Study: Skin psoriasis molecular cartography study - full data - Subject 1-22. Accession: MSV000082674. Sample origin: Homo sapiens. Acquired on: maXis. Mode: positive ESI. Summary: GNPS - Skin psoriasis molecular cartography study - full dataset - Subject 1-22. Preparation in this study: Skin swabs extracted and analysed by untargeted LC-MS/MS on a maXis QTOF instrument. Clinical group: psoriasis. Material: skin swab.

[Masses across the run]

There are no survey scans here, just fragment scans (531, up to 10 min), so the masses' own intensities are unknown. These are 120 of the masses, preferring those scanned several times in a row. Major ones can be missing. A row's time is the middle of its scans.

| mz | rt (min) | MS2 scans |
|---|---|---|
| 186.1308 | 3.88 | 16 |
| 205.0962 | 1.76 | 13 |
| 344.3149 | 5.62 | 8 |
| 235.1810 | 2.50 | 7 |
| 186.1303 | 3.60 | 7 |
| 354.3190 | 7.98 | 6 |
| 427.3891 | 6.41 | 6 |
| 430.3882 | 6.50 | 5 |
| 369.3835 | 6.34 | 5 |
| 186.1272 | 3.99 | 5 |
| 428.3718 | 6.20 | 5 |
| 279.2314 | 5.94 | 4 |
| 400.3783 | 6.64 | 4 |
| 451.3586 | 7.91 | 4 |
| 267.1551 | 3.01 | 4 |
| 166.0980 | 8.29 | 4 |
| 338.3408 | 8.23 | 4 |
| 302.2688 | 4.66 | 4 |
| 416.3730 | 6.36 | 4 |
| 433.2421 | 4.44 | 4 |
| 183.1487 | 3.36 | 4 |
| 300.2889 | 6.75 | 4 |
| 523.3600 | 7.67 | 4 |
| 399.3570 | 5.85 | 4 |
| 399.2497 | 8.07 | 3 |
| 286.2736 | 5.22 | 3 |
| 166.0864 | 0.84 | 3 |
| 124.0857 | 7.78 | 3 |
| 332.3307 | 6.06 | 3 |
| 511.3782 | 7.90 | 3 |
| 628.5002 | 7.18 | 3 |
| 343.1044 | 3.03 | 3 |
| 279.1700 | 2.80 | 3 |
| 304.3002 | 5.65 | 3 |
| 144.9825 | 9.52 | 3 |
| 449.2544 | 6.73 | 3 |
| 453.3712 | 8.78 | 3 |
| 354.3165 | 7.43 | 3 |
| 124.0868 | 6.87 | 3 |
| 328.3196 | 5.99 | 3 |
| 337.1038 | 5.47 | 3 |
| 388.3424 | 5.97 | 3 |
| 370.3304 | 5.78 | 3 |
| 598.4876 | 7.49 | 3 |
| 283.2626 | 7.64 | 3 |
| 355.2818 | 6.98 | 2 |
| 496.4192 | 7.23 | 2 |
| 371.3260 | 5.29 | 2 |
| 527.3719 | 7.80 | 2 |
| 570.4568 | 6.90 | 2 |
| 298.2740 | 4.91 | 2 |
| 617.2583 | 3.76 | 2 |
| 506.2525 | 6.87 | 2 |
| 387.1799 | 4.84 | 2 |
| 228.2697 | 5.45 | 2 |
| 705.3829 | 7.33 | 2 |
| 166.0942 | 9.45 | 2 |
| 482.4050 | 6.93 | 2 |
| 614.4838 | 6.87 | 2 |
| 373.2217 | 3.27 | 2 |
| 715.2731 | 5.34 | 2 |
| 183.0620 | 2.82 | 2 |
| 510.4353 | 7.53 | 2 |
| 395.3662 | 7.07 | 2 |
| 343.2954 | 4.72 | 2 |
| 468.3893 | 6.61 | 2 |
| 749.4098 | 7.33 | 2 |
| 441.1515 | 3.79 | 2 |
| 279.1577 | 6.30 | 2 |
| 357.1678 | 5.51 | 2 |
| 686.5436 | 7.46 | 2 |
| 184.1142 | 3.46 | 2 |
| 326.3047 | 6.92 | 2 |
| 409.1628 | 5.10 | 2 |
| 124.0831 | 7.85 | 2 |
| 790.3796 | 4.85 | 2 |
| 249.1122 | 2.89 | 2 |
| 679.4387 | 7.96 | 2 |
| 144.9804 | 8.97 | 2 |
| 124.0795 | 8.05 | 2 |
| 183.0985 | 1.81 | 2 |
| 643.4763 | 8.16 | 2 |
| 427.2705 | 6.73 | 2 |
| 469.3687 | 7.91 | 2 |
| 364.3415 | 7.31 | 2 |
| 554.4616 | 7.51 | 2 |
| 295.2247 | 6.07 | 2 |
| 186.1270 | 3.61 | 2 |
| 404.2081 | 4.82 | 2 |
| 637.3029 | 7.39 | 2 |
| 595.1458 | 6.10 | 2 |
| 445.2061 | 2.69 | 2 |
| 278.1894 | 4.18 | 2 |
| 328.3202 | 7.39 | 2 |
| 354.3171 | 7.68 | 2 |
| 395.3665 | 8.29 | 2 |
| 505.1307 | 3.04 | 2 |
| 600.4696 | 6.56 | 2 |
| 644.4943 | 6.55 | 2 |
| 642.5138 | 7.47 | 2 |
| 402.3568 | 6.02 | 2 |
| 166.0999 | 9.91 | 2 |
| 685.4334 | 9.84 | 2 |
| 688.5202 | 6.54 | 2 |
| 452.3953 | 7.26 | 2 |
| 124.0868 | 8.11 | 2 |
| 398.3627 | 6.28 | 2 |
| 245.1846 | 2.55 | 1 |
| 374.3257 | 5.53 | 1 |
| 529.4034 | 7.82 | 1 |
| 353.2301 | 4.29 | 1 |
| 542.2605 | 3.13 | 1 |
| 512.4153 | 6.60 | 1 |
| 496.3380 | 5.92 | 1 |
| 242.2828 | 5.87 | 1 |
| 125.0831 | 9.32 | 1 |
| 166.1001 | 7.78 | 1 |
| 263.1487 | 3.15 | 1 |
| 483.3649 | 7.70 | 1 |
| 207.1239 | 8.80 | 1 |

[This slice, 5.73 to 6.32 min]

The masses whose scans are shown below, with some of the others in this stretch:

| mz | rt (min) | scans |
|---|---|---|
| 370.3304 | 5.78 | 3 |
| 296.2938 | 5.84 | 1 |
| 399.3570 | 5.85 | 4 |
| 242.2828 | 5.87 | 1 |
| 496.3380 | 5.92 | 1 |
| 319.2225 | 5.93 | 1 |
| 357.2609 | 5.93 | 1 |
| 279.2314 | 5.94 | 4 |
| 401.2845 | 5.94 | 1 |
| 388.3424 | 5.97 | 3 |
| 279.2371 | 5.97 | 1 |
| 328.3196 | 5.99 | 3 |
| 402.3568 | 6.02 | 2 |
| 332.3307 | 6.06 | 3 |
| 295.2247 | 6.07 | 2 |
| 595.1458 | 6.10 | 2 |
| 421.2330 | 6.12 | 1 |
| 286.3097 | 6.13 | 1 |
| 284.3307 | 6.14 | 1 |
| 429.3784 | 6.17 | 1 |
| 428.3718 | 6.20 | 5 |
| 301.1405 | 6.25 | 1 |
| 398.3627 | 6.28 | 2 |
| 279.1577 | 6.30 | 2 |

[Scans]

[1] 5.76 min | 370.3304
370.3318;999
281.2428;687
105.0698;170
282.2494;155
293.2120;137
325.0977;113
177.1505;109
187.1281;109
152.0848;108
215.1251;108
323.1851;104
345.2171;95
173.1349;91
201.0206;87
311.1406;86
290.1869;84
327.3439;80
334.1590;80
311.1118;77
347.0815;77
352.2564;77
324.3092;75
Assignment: Ion formula C22H44NO3+; adduct and structure open. A better scan would help confirm this. Some main peaks are unassigned, so the spectrum may be mixed.

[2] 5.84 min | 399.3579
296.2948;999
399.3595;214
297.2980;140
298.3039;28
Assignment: Likely pendecamaine, CCCCCCCCCCCCCCCC(=O)NCCC[N+](C)(C)CC(=O)[O-] or a close isomer (C23H46N2O3, [M+H]+). Estimated probability 0.80. Class: Carboxylic acids and derivatives.
Assigned peaks:
- 399.3595 C23H47N2O3+ (precursor)
- 296.2948 C19H38NO+ loss of C4H9NO2

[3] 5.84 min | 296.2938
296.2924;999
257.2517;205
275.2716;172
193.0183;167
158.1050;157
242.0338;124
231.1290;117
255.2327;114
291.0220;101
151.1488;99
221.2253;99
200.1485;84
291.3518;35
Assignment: Best ion formula, uncertain: C19H38NO+. A better scan would help confirm this. Some main peaks are unassigned, so the spectrum may be mixed.

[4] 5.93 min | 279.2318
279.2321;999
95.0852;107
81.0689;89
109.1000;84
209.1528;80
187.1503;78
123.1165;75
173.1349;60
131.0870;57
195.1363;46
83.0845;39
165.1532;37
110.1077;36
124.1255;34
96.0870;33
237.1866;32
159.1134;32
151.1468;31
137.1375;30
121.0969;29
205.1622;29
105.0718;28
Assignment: Ion formula C18H31O2+; adduct and structure open.

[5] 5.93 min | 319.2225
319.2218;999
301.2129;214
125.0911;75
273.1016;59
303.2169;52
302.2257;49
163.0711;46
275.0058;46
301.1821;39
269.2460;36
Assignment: Best ion formula, uncertain: C15H31N2O5+.

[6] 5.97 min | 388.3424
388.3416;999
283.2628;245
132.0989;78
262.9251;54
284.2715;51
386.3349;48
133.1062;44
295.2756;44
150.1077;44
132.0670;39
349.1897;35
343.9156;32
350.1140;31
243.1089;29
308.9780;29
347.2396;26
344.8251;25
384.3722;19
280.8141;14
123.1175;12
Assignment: Best ion formula, uncertain: C22H46NO4+. A better scan would help confirm this.

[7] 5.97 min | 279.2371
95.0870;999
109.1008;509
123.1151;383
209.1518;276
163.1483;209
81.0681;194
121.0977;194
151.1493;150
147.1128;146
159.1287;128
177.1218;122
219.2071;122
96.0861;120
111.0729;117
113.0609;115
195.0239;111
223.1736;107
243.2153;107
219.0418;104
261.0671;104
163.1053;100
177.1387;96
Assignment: Losses from the precursor: 2 H2O to 243.2153, C4H8 to 223.1736. Formula: undetermined. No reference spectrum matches.

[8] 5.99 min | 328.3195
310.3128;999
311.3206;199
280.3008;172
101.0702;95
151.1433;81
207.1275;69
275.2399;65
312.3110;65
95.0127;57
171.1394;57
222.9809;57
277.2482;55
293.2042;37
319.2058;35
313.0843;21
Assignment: Best ion formula, uncertain: C20H42NO2+. A better scan would help confirm this.

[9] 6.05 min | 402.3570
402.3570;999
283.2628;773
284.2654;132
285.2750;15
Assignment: Likely 2-hexadecanoyloxyethyl-bis(2-hydroxyethyl)-methylazanium, CCCCCCCCCCCCCCCC(=O)OCC[N+](C)(CCO)CCO or a close isomer (C23H48NO4, [M]+). Estimated probability 0.70.
Assigned peaks:
- 402.3570 C23H48NO4+ (precursor)
- 283.2628 C18H35O2+ loss of C5H13NO2

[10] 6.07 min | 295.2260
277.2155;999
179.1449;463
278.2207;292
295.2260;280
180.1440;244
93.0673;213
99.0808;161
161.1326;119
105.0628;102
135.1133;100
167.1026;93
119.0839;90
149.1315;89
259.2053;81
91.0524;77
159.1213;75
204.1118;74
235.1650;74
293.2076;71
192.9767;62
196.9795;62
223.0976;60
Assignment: A weak lead: FA 18:3;O, C18H30O3, [M+H]+.

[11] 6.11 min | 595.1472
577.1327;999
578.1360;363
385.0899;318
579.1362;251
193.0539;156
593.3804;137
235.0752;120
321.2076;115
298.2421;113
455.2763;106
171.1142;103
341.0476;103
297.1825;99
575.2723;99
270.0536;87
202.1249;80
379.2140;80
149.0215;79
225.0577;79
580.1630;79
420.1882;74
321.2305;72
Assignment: Best ion formula, uncertain: C30H27O13+. A better scan would help confirm this. Estimated probability 0.79.
Assigned peaks:
- 577.1327 C30H25O12+ loss of H2O
- 385.0899 C20H17O8+
- 341.0476 C14H13O10+
- 235.0752 C16H11O2+

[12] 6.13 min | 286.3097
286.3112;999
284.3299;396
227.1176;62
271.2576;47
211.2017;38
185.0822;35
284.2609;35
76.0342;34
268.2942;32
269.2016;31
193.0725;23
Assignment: Ion formula C18H40NO+; adduct and structure open. A better scan would help confirm this.

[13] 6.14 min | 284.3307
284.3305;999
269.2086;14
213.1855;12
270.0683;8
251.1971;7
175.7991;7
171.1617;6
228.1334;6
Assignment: Best ion formula, uncertain: C19H42N+.

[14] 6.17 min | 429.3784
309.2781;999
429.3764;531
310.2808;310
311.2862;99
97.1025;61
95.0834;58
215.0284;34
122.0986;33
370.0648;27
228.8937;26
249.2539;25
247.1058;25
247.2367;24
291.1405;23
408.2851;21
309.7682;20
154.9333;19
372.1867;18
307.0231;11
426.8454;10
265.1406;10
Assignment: Ion formula C25H50NO4+; adduct and structure open. What was isolated is the M+1 isotope of that ion. Estimated probability 0.96.

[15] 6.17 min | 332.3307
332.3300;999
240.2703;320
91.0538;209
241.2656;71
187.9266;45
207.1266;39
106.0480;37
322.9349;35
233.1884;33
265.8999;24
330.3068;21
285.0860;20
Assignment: [M]+ of C23H42N; a weak lead is Benzyl-dimethyl-tetradecylammonium, CCCCCCCCCCCCCC[N+](C)(C)Cc1ccccc1 or something close to it.

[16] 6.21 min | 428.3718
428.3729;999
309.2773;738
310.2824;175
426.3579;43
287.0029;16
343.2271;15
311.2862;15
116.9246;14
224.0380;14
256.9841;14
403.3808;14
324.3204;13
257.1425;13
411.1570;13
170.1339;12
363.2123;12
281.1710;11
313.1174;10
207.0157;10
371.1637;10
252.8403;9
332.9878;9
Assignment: Ion formula C25H50NO4+; adduct and structure open. A better scan would help confirm this. Estimated probability 0.97.
Assigned peaks:
- 428.3729 C25H50NO4+ (precursor)
- 309.2773 C20H37O2+ loss of C5H13NO2

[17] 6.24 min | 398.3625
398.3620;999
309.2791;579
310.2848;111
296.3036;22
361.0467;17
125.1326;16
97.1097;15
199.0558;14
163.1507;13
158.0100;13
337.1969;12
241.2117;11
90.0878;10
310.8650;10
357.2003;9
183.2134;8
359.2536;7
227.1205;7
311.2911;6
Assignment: Ion formula C24H48NO3+; adduct and structure open. A better scan would help confirm this. Estimated probability 0.91.
Assigned peaks:
- 398.3620 C24H48NO3+ (precursor)
- 309.2791 C20H37O2+ loss of C4H11NO

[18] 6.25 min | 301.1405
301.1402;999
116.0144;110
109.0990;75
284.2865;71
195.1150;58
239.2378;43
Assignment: Best ion formula, uncertain: C16H22NaO4+.

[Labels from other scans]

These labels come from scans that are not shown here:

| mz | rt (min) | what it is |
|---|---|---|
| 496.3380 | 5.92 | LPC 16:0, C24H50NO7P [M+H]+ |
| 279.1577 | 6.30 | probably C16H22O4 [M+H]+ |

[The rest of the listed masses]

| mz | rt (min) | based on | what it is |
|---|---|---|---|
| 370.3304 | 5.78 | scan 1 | probably C22H44NO3+ (the spectrum may be mixed) |
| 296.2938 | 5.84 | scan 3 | tentatively C19H38NO+ (the spectrum may be mixed) |
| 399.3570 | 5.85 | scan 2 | likely pendecamaine or an isomer, C23H46N2O3 [M+H]+, usually a lab contaminant |
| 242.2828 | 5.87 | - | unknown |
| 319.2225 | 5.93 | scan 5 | tentatively C15H31N2O5+ |
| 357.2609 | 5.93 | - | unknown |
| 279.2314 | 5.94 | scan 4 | probably C18H31O2+ |
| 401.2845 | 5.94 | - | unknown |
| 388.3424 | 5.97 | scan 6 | tentatively C22H46NO4+ |
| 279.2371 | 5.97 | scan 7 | unknown |
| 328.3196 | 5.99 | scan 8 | tentatively C20H42NO2+ |
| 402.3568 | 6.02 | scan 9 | likely 2-hexadecanoyloxyethyl-bis(2-hydroxyethyl)-methylazanium or an isomer, C23H48NO4 [M]+, usually a lab contaminant |
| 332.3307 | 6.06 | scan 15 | tentatively Benzyl-dimethyl-tetradecylammonium or an isomer, C23H42N [M]+, usually a lab contaminant |
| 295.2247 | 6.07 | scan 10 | tentatively FA 18:3;O, C18H30O3 [M+H]+ |
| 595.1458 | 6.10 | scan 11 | tentatively C30H27O13+ |
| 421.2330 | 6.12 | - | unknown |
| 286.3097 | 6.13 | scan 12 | probably C18H40NO+ |
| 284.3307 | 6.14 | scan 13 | tentatively C19H42N+ |
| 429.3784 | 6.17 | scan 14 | perhaps an isotope peak of C25H50NO4+ |
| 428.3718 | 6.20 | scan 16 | probably C25H50NO4+ |
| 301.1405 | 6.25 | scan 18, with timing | probably [M+Na]+ of the molecule that gives 279.1577 (C16H22O4) |
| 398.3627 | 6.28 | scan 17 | probably C24H48NO3+ |

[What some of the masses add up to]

- At 6.30 min, 2 masses probably come from one molecule, C16H22O4: 279.1577 [M+H]+ and 301.1405 [M+Na]+.